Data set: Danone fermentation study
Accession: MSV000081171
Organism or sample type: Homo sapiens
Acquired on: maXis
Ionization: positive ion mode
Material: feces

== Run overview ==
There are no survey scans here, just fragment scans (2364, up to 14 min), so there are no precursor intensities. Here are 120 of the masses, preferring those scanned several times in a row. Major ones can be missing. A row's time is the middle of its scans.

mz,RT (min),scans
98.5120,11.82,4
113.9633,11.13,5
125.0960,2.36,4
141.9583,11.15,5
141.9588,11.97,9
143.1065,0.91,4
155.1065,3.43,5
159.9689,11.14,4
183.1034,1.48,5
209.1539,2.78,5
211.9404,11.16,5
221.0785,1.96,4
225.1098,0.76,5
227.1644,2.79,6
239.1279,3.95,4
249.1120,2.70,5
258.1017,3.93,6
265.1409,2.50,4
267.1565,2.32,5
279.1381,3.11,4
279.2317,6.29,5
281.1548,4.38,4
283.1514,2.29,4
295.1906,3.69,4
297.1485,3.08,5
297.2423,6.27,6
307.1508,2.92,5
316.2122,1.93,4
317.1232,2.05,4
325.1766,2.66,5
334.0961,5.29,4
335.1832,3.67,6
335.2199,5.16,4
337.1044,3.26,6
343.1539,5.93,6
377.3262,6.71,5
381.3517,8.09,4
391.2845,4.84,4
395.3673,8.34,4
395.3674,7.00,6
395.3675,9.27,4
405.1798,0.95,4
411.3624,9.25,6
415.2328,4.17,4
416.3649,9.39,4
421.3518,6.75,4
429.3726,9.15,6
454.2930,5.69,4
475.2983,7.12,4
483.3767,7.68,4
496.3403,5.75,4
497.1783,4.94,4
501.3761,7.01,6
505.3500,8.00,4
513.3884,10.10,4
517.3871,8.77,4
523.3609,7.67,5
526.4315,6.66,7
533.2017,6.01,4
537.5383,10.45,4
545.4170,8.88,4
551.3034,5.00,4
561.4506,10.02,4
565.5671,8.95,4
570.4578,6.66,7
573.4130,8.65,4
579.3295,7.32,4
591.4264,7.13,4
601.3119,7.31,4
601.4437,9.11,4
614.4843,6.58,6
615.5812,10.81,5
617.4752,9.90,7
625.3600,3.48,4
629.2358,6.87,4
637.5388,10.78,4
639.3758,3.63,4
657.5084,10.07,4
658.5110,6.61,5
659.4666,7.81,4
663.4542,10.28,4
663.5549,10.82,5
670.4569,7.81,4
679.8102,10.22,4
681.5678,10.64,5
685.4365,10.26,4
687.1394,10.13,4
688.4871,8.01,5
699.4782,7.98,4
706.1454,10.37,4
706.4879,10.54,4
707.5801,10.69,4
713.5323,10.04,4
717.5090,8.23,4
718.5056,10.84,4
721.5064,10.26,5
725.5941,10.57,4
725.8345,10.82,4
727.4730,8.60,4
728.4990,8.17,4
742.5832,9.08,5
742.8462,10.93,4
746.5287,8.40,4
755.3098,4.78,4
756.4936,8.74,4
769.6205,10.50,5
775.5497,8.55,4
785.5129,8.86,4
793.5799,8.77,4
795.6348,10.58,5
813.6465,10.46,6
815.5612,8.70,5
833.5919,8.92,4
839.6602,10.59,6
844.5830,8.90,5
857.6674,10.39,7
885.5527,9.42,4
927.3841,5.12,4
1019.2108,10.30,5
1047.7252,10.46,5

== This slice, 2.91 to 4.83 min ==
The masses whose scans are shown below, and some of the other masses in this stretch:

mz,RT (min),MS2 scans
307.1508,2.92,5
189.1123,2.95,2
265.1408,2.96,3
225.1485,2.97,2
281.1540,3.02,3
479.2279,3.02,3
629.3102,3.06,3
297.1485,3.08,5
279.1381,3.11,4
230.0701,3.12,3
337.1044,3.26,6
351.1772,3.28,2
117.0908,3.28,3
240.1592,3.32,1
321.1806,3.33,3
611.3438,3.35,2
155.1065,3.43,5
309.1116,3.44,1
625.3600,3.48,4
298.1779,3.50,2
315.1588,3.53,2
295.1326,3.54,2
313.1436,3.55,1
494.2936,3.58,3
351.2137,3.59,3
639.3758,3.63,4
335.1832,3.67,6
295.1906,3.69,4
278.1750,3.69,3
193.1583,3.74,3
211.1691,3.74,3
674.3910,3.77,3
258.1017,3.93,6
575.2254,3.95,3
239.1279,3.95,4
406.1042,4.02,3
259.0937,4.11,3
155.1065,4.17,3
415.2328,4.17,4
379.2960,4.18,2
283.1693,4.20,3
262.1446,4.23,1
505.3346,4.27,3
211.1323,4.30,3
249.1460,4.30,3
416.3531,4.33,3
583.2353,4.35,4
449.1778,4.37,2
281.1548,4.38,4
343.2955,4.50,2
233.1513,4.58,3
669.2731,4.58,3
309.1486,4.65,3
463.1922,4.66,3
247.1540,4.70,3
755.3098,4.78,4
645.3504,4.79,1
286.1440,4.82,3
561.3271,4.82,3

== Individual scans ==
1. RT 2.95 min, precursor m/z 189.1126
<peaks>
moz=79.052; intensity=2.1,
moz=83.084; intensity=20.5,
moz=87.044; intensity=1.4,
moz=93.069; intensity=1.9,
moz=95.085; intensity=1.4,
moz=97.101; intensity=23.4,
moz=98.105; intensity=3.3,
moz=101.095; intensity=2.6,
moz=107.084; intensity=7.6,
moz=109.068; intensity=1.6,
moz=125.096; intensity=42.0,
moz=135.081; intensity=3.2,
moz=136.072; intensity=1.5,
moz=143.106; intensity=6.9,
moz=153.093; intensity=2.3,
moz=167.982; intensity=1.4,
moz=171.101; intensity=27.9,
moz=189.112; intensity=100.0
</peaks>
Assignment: [M+H]+, C9H16O4, O=C(O)CCCCCCCC(=O)O, Azelaic acid [level 2] Shorthand FA 9:1;O2. Regioisomers cannot be ruled out by MS2.
Peaks: m/z 189.112 precursor; m/z 171.101 C9H15O3+ loss of H2O; m/z 143.106 C8H15O2+ loss of CH2O2; m/z 125.096 C8H13O+ loss of CH2O2 + H2O; m/z 107.084 C8H11+; m/z 97.101 C7H13+ loss of C2H4O4; m/z 93.069 C7H9+

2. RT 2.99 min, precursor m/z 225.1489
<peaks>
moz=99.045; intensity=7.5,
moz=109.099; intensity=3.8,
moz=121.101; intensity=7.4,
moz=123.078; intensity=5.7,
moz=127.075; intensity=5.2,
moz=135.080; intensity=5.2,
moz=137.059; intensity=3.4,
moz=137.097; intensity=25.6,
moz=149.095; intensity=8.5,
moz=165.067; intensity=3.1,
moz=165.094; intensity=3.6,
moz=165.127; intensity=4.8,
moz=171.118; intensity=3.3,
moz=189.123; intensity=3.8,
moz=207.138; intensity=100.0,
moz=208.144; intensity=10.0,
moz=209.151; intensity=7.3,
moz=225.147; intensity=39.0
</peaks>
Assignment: C13H21O3+; most likely C13H20O3 as [M+H]+. No structure assigned.
Peaks: m/z 225.147 precursor; m/z 207.138 C13H19O2+ loss of H2O; m/z 165.127 C11H17O+ loss of C2H4O2; m/z 149.095 C10H13O+ loss of C3H8O2; m/z 135.080 C9H11O+ loss of C4H10O2; m/z 127.075 C7H11O2+ loss of C6H10O; m/z 121.101 C9H13+; m/z 99.045 C5H7O2+

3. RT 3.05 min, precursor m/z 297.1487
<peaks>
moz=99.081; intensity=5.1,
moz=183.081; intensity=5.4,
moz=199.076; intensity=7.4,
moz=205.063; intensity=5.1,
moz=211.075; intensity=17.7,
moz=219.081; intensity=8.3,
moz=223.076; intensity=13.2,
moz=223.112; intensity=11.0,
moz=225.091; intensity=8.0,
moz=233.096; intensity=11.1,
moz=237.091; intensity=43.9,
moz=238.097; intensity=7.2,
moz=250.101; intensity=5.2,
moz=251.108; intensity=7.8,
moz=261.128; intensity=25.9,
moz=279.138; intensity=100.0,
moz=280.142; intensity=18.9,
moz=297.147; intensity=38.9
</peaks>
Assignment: Ion formula C19H21O3+; adduct and structure open.
Peaks: m/z 297.147 precursor; m/z 279.138 C19H19O2+ loss of H2O; m/z 261.128 C19H17O+ loss of 2 H2O; m/z 251.108 C17H15O2+ loss of C2H6O; m/z 237.091 C16H13O2+ loss of C3H8O; m/z 233.096 C17H13O+; m/z 225.091 C15H13O2+ loss of C4H8O; m/z 223.112 C16H15O+ loss of C3H6O2; m/z 223.076 C15H11O2+ loss of C4H10O; m/z 219.081 C16H11O+; m/z 211.075 C14H11O2+ loss of C5H10O; m/z 199.076 C13H11O2+ loss of C6H10O; m/z 183.081 C13H11O+

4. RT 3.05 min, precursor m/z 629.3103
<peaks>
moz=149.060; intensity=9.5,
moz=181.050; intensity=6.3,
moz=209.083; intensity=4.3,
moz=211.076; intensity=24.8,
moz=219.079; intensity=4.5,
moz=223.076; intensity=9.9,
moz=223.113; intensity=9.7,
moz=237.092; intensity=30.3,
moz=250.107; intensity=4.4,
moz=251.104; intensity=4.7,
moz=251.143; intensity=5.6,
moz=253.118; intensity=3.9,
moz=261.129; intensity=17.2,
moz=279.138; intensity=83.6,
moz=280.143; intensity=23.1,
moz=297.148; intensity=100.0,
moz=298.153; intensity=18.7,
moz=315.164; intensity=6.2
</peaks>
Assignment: Ion formula C38H45O8+; adduct and structure open.
Peaks: m/z 297.148 C19H21O3+; m/z 279.138 C19H19O2+; m/z 251.143 C18H19O+; m/z 237.092 C16H13O2+; m/z 223.113 C16H15O+; m/z 219.079 C16H11O+; m/z 211.076 C14H11O2+; m/z 181.050 C9H9O4+; m/z 149.060 C9H9O2+

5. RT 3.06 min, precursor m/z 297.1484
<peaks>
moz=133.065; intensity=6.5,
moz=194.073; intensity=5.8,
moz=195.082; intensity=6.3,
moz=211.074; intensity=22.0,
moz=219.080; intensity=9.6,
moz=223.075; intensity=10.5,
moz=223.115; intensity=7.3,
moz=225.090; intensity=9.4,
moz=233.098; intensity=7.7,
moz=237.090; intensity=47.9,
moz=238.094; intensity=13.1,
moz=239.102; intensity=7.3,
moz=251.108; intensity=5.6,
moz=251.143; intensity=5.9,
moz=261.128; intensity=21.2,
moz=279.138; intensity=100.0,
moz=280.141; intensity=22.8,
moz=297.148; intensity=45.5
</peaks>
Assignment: Ion formula C19H21O3+; adduct and structure open.
Peaks: m/z 297.148 precursor; m/z 279.138 C19H19O2+ loss of H2O; m/z 261.128 C19H17O+ loss of 2 H2O; m/z 251.143 C18H19O+ loss of CH2O2; m/z 237.090 C16H13O2+ loss of C3H8O; m/z 225.090 C15H13O2+ loss of C4H8O; m/z 223.075 C15H11O2+ loss of C4H10O; m/z 219.080 C16H11O+; m/z 211.074 C14H11O2+ loss of C5H10O; m/z 133.065 C9H9O+

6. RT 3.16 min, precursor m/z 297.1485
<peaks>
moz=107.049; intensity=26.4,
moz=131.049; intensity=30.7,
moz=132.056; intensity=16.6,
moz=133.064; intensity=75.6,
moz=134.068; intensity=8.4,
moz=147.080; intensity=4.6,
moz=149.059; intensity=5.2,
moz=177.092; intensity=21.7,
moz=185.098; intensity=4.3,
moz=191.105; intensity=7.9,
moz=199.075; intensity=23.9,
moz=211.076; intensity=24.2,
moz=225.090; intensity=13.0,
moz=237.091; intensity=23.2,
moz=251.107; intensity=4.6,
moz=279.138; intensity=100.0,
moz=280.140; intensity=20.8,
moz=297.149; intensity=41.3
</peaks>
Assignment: Ion formula C19H21O3+; adduct and structure open.
Peaks: m/z 297.149 precursor; m/z 279.138 C19H19O2+ loss of H2O; m/z 251.107 C17H15O2+ loss of C2H6O; m/z 237.091 C16H13O2+ loss of C3H8O; m/z 225.090 C15H13O2+ loss of C4H8O; m/z 211.076 C14H11O2+ loss of C5H10O; m/z 199.075 C13H11O2+ loss of C6H10O; m/z 177.092 C11H13O2+; m/z 149.059 C9H9O2+; m/z 147.080 C10H11O+; m/z 133.064 C9H9O+; m/z 132.056 C9H8O+•; m/z 131.049 C9H7O+; m/z 107.049 C7H7O+

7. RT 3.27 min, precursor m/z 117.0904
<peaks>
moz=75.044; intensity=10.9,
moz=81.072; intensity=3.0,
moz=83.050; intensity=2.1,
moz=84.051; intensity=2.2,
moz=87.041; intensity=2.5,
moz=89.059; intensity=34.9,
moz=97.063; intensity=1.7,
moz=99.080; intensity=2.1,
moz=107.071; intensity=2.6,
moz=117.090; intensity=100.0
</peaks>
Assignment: C6H13O2+; most likely C6H12O2 as [M+H]+. No structure assigned. Class: Fatty Acyls.
Peaks: m/z 117.090 precursor; m/z 99.080 C6H11O+ loss of H2O; m/z 89.059 C4H9O2+ loss of C2H4; m/z 83.050 C5H7O+; m/z 75.044 C3H7O2+ loss of C3H6
Structure candidates for C6H12O2 [M+H]+, most likely first: hexanoate, CCCCCC(=O)O, p=0.37; 4-Methylvaleric acid, CC(C)CCC(=O)O, p=0.07; 2-Methylvaleric Acid, CCCC(C)C(=O)O, p=0.04; 2,2-dimethylbutyric acid, CCC(C)(C)C(=O)O, p=0.03; 2-ethylbutyric acid, CCC(CC)C(=O)O, p=0.03; something else, p=0.46

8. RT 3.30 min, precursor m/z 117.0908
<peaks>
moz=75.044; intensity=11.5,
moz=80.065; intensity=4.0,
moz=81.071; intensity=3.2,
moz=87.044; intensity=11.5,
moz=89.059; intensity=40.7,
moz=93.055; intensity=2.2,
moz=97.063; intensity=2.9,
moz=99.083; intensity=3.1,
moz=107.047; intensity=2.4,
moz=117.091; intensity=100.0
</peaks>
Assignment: C6H13O2+; most likely C6H12O2 as [M+H]+. No structure assigned. Class: Fatty Acyls.
Peaks: m/z 117.091 precursor; m/z 89.059 C4H9O2+ loss of C2H4; m/z 87.044 C4H7O2+ loss of C2H6; m/z 75.044 C3H7O2+ loss of C3H6
Structure candidates for C6H12O2 [M+H]+, most likely first: hexanoate, CCCCCC(=O)O, p=0.37; 4-Methylvaleric acid, CC(C)CCC(=O)O, p=0.07; 2-Methylvaleric Acid, CCCC(C)C(=O)O, p=0.04; 2,2-dimethylbutyric acid, CCC(C)(C)C(=O)O, p=0.03; 2-ethylbutyric acid, CCC(CC)C(=O)O, p=0.03; something else, p=0.46

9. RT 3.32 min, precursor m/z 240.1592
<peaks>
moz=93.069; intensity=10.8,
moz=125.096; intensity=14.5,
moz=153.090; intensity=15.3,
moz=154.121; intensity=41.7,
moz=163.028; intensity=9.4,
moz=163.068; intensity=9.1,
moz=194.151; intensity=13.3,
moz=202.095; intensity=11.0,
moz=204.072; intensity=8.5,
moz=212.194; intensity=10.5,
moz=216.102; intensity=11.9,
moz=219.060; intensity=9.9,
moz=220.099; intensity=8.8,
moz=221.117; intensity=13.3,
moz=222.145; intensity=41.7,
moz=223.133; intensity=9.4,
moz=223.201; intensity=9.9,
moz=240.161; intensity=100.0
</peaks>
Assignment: Neutral losses: NH3 to 223.133. By mass alone: 93.069 C7H9+. No formula scored well. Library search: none.

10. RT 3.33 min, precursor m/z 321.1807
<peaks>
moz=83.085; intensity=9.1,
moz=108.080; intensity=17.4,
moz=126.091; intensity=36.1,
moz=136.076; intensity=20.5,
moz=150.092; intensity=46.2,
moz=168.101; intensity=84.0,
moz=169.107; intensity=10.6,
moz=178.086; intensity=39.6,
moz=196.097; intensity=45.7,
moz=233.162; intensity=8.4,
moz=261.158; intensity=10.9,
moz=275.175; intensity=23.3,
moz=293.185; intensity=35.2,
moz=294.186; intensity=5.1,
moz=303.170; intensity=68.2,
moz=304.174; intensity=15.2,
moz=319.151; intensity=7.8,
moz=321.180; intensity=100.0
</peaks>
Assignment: C17H25N2O4+; most likely C17H24N2O4 as [M+H]+. No structure assigned.
Peaks: m/z 321.180 precursor; m/z 303.170 C17H23N2O3+ loss of H2O; m/z 293.185 C16H25N2O3+ loss of CO; m/z 275.175 C16H23N2O2+ loss of CH2O2; m/z 261.158 C15H21N2O2+ loss of C2H4O2; m/z 196.097 C10H14NO3+; m/z 178.086 C10H12NO2+; m/z 168.101 C9H14NO2+; m/z 150.092 C9H12NO+; m/z 136.076 C8H10NO+; m/z 126.091 C7H12NO+; m/z 108.080 C7H10N+; m/z 83.085 C6H11+

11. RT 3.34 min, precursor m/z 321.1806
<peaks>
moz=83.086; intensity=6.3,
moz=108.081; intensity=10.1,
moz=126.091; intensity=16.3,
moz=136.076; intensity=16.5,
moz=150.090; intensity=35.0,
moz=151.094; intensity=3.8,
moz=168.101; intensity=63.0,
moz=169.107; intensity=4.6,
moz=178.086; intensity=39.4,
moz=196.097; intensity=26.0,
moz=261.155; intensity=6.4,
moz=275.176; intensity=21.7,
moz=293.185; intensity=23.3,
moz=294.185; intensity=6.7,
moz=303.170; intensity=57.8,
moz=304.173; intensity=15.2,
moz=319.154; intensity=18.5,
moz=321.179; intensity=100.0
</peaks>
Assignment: C17H25N2O4+; most likely C17H24N2O4 as [M+H]+. No structure assigned.
Peaks: m/z 321.179 precursor; m/z 303.170 C17H23N2O3+ loss of H2O; m/z 293.185 C16H25N2O3+ loss of CO; m/z 275.176 C16H23N2O2+ loss of CH2O2; m/z 196.097 C10H14NO3+; m/z 178.086 C10H12NO2+; m/z 168.101 C9H14NO2+; m/z 150.090 C9H12NO+; m/z 136.076 C8H10NO+; m/z 126.091 C7H12NO+; m/z 108.081 C7H10N+; m/z 83.086 C6H11+

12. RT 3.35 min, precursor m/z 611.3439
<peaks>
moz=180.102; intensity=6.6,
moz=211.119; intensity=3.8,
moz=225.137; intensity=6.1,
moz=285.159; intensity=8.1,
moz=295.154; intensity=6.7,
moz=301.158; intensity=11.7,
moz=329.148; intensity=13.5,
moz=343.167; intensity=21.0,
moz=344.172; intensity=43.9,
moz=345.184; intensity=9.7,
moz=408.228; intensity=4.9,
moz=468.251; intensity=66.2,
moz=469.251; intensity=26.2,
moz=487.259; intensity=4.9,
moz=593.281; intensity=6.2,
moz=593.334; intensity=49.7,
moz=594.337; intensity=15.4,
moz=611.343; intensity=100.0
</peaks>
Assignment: C33H47N4O7+; most likely C33H46N4O7 as [M+H]+. No structure assigned.
Peaks: m/z 611.343 precursor; m/z 593.334 C33H45N4O6+ loss of H2O; m/z 487.259 C30H35N2O4+; m/z 469.251 C30H33N2O3+; m/z 408.228 C24H30N3O3+; m/z 345.184 C24H25O2+; m/z 344.172 C16H26NO7+; m/z 329.148 C18H21N2O4+; m/z 301.158 C22H21O+; m/z 285.159 C17H21N2O2+; m/z 211.119 C9H15N4O2+; m/z 180.102 C10H14NO2+
Structure candidates for C33H46N4O7 [M+H]+, most likely first: CCC1C(C=C2NC(Cc3[nH]c(CC4NC(=O)C(C(C)O)=C4C)c(C)c3CCC(=O)O)=C(CCC(=O)O)C2C)NC(=O)C1C, p=0.06; CC=C1C(O)NC(Cc2[nH]c(C=c3[nH]c(=C(O)C4NC(=O)C(C)C4CC)c(C)c3CCC(=O)O)c(CCC(=O)O)c2C)C1C, p=0.06; something else, p=0.88

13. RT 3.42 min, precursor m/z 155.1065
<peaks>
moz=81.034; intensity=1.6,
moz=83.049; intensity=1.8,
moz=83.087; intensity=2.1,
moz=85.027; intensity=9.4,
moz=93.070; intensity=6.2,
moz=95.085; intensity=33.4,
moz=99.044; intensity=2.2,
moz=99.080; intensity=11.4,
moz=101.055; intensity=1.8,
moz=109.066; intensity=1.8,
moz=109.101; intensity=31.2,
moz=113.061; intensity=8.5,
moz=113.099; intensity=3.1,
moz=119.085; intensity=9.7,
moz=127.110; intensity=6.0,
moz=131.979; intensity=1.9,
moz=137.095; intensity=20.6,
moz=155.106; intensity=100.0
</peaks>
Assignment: C9H15O2+; most likely C9H14O2 as [M+H]+. No structure assigned.
Peaks: m/z 155.106 precursor; m/z 137.095 C9H13O+ loss of H2O; m/z 119.085 C9H11+ loss of 2 H2O; m/z 109.101 C8H13+ loss of CH2O2; m/z 99.080 C6H11O+ loss of C3H4O; m/z 99.044 C5H7O2+ loss of C4H8; m/z 95.085 C7H11+ loss of C2H4O2; m/z 93.070 C7H9+ loss of C2H6O2; m/z 85.027 C4H5O2+ loss of C5H10; m/z 83.049 C5H7O+ loss of C4H8O; m/z 81.034 C5H5O+ loss of C4H10O
Structure candidates for C9H14O2 [M+H]+, most likely first: 5-pent-1-enyloxolan-2-one, CCCC=CC1CCC(=O)O1, p=0.14; 5-(3-methylbut-1-enyl)oxolan-2-one, CC(C)C=CC1CCC(=O)O1, p=0.04; something else, p=0.82

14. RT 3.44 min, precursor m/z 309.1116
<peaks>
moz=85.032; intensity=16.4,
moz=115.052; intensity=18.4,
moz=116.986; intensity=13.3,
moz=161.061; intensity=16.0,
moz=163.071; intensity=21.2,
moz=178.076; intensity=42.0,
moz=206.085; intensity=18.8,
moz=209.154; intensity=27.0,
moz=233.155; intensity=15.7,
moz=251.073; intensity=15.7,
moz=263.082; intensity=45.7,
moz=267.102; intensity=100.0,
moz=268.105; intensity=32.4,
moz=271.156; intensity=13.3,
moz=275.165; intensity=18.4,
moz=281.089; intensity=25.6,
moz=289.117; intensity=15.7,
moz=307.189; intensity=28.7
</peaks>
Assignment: Ion formula probably C19H17O4+.

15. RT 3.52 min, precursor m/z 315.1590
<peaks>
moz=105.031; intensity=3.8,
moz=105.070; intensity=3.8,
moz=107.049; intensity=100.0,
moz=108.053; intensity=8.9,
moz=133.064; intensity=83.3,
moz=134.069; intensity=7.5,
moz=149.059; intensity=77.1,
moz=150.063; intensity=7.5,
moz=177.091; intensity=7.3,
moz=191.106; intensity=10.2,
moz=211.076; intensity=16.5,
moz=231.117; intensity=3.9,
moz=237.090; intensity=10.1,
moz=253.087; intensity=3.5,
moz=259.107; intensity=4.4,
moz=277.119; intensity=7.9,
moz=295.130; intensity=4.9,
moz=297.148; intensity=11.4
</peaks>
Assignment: Ion formula C19H23O4+; adduct and structure open.
Peaks: m/z 297.148 C19H21O3+ loss of H2O; m/z 237.090 C16H13O2+; m/z 211.076 C14H11O2+; m/z 191.106 C12H15O2+; m/z 177.091 C11H13O2+; m/z 149.059 C9H9O2+; m/z 133.064 C9H9O+; m/z 107.049 C7H7O+

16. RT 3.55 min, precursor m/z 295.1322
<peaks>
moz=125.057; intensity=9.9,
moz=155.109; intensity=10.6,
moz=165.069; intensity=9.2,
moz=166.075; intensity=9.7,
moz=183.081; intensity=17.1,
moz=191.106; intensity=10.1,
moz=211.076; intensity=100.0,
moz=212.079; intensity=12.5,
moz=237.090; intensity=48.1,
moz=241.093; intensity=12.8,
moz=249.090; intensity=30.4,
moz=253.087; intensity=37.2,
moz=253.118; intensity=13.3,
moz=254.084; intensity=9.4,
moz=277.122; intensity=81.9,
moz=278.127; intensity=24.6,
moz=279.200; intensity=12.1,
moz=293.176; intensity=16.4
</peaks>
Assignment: Ion formula C19H19O3+; adduct and structure open.
Peaks: m/z 277.122 C19H17O2+ loss of H2O; m/z 253.087 C16H13O3+ loss of C3H6; m/z 249.090 C17H13O2+ loss of C2H6O; m/z 237.090 C16H13O2+ loss of C3H6O; m/z 211.076 C14H11O2+ loss of C5H8O; m/z 191.106 C12H15O2+; m/z 183.081 C13H11O+; m/z 165.069 C13H9+

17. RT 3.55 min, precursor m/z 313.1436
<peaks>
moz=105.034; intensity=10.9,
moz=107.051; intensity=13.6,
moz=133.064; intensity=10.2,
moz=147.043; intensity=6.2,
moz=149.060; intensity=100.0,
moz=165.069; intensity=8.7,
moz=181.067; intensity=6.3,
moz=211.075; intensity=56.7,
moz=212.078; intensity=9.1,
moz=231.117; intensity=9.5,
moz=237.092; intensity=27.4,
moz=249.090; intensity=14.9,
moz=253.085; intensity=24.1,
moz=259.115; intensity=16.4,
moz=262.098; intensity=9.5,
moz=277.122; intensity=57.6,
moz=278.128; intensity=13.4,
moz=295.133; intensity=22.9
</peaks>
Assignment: Ion formula C19H21O4+; adduct and structure open.
Peaks: m/z 295.133 C19H19O3+ loss of H2O; m/z 277.122 C19H17O2+ loss of 2 H2O; m/z 253.085 C16H13O3+ loss of C3H8O; m/z 249.090 C17H13O2+; m/z 237.092 C16H13O2+ loss of C3H8O2; m/z 231.117 C18H15+; m/z 211.075 C14H11O2+; m/z 149.060 C9H9O2+; m/z 133.064 C9H9O+; m/z 105.034 C7H5O+

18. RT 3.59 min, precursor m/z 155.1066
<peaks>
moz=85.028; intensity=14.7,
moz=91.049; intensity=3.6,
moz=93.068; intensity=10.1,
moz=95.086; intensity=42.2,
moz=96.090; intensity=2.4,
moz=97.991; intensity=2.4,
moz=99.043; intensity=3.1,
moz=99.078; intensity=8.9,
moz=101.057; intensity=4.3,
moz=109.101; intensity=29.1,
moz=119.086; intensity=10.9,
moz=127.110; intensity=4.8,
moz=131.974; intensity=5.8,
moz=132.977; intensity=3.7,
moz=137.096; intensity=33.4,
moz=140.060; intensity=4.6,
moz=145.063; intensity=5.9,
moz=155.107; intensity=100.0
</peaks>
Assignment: C9H15O2+; most likely C9H14O2 as [M+H]+. No structure assigned.
Peaks: m/z 155.107 precursor; m/z 137.096 C9H13O+ loss of H2O; m/z 119.086 C9H11+ loss of 2 H2O; m/z 109.101 C8H13+ loss of CH2O2; m/z 99.043 C5H7O2+ loss of C4H8; m/z 95.086 C7H11+ loss of C2H4O2; m/z 85.028 C4H5O2+ loss of C5H10
Structure candidates for C9H14O2 [M+H]+, most likely first: Octahydrocoumarin, trans-(-)-, O=C1CCC2CCCCC2O1, p=0.33; 5-pent-1-enyloxolan-2-one, CCCC=CC1CCC(=O)O1, p=0.18; 5-(3-methylbut-1-enyl)oxolan-2-one, CC(C)C=CC1CCC(=O)O1, p=0.05; 5-(2,2-dimethylcyclopropyl)oxolan-2-one, CC1(C)CC1C1CCC(=O)O1, p=0.03; something else, p=0.41

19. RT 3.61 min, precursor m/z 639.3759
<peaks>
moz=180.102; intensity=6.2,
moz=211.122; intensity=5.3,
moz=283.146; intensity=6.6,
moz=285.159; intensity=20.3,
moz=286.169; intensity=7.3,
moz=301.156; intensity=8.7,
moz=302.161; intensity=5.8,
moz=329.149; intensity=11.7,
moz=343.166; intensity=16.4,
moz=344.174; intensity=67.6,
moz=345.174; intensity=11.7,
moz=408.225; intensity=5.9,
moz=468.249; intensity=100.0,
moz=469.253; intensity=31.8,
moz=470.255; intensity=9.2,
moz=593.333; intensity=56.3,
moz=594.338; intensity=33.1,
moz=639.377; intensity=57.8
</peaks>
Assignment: C35H51N4O7+; most likely C35H50N4O7 as [M+H]+. No structure assigned. Class: Tetrapyrroles and derivatives.
Peaks: m/z 639.377 precursor; m/z 593.333 C33H45N4O6+ loss of C2H6O; m/z 468.249 C26H34N3O5+; m/z 344.174 C22H22N3O+; m/z 343.166 C19H23N2O4+; m/z 329.149 C18H21N2O4+; m/z 302.161 C14H24NO6+; m/z 285.159 C17H21N2O2+; m/z 283.146 C22H19+; m/z 211.122 C14H15N2+; m/z 180.102 C10H14NO2+

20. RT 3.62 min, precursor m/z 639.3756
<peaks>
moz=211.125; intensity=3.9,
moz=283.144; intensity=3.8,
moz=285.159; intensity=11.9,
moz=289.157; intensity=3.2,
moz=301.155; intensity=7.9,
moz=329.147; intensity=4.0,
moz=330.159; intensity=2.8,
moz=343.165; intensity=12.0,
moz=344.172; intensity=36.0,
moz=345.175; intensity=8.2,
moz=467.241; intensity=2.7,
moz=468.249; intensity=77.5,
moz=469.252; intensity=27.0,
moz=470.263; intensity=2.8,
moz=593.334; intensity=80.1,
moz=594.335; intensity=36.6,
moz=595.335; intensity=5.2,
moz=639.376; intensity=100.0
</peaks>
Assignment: C35H51N4O7+; most likely C35H50N4O7 as [M+H]+. No structure assigned.
Peaks: m/z 639.376 precursor; m/z 593.334 C33H45N4O6+ loss of C2H6O; m/z 468.249 C26H34N3O5+; m/z 343.165 C19H23N2O4+; m/z 301.155 C17H21N2O3+; m/z 285.159 C17H21N2O2+; m/z 283.144 C17H19N2O2+

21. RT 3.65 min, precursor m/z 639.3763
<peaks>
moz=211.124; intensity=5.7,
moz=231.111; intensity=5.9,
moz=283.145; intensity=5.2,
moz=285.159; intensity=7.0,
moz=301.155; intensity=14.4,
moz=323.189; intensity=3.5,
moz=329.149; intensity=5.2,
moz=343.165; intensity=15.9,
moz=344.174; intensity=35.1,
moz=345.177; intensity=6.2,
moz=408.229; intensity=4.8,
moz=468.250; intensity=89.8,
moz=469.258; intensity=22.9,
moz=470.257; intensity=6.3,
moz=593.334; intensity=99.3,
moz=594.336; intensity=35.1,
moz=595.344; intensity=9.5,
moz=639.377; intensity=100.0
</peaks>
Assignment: C35H51N4O7+; most likely C35H50N4O7 as [M+H]+. No structure assigned.
Peaks: m/z 639.377 precursor; m/z 593.334 C33H45N4O6+ loss of C2H6O; m/z 469.258 C28H37O6+; m/z 468.250 C26H34N3O5+; m/z 344.174 C22H22N3O+; m/z 343.165 C19H23N2O4+; m/z 329.149 C18H21N2O4+; m/z 301.155 C17H21N2O3+; m/z 285.159 C17H21N2O2+; m/z 283.145 C17H19N2O2+; m/z 231.111 C13H15N2O2+

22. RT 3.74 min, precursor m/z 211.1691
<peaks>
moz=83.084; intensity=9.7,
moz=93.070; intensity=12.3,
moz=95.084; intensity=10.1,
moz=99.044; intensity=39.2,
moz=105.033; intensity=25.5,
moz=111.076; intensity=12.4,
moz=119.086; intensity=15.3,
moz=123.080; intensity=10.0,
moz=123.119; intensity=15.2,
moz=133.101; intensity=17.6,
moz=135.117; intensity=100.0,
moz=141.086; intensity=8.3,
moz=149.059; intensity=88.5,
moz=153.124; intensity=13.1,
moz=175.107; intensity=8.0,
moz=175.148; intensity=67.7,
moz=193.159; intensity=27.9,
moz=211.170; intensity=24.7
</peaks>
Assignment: C13H23O2+; most likely C13H22O2 as [M+H]+. No structure assigned.
Peaks: m/z 211.170 precursor; m/z 193.159 C13H21O+ loss of H2O; m/z 175.148 C13H19+ loss of 2 H2O; m/z 135.117 C10H15+ loss of C3H8O2; m/z 133.101 C10H13+; m/z 123.080 C8H11O+ loss of C5H12O; m/z 99.044 C5H7O2+; m/z 93.070 C7H9+; m/z 83.084 C6H11+

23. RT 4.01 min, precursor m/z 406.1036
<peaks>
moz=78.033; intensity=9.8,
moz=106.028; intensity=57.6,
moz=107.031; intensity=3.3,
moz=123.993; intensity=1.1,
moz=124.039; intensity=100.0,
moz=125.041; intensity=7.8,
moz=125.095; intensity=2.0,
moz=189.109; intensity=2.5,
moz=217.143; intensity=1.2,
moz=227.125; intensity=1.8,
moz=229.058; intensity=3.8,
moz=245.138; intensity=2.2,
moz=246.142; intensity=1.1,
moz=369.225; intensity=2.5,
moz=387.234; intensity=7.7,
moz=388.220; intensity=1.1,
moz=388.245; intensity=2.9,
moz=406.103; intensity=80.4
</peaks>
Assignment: Best formula C16H18F3N3O4S as [M+H]+; not identified further.
Peaks: m/z 406.103 precursor; m/z 124.039 C6H6NO2+; m/z 106.028 C6H4NO+; m/z 78.033 C5H4N+

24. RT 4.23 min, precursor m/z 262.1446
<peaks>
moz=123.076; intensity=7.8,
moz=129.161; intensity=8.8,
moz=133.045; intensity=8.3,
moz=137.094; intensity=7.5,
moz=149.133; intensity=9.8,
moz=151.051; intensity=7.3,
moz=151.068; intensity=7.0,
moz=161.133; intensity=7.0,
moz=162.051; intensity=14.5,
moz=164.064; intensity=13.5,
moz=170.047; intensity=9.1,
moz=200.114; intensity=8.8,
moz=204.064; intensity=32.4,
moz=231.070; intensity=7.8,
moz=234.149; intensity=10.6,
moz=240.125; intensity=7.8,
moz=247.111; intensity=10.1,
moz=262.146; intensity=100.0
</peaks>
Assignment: Neutral losses: CO to 234.149. By mass alone: 161.133 C12H17+. No formula scored well. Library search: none.

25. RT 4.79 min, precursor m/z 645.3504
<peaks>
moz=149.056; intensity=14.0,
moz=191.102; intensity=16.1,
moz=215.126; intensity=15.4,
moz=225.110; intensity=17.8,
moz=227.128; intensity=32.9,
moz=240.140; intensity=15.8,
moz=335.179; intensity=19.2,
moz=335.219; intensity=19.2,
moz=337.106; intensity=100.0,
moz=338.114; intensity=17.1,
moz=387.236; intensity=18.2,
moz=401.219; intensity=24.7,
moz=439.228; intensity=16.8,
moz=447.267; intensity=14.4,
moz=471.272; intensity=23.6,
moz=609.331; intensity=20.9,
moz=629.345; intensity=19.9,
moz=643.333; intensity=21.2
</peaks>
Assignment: Neutral losses: 2 H2O to 609.331. No formula scored well. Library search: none.

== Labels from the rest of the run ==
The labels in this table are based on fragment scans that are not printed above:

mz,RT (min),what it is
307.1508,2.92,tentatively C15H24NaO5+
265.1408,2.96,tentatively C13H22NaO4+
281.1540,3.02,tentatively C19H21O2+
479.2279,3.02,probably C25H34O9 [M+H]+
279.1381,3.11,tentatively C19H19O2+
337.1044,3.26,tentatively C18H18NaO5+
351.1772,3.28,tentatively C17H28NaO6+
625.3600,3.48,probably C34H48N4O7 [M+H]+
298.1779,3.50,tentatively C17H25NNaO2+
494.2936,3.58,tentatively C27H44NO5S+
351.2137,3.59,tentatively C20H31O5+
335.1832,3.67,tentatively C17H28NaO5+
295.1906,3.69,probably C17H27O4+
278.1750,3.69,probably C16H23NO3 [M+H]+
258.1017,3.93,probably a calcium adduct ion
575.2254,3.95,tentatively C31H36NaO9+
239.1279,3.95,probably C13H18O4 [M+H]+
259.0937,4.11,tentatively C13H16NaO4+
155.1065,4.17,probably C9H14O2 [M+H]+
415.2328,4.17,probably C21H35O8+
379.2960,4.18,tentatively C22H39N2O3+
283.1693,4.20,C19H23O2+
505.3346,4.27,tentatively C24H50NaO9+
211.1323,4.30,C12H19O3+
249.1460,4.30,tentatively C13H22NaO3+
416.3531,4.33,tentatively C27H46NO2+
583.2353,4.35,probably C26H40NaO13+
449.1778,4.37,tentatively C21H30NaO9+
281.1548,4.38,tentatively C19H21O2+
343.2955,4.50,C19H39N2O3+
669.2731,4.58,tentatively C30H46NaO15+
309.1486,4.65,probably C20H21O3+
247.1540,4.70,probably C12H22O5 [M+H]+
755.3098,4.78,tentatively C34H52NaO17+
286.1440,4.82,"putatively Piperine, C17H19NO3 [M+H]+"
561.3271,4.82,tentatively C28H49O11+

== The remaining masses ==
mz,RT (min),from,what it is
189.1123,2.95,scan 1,"putatively Azelaic acid, C9H16O4 [M+H]+"
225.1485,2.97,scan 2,probably C13H20O3 [M+H]+
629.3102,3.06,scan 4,C38H45O8+
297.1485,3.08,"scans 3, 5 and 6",C19H21O3+
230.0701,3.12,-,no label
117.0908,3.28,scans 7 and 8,probably C6H12O2 [M+H]+
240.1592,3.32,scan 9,no label
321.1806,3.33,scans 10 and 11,probably C17H24N2O4 [M+H]+
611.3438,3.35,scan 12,probably C33H46N4O7 [M+H]+
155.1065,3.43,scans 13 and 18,probably C9H14O2 [M+H]+
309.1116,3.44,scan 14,tentatively C19H17O4+
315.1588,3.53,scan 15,C19H23O4+
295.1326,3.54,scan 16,C19H19O3+
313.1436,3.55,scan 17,C19H21O4+
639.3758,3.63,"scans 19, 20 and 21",probably C35H50N4O7 [M+H]+
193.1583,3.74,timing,probably [M+H-H2O]+ of the molecule that gives 211.1691 (C13H22O2)
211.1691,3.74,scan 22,probably C13H22O2 [M+H]+
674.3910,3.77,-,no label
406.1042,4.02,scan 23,probably C16H18F3N3O4S [M+H]+
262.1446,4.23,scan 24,no label
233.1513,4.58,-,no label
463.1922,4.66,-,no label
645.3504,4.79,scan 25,no label

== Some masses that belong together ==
- At 3.74 min, 2 masses probably come from one molecule, C13H22O2: 211.1691 [M+H]+ and 193.1583 [M+H-H2O]+.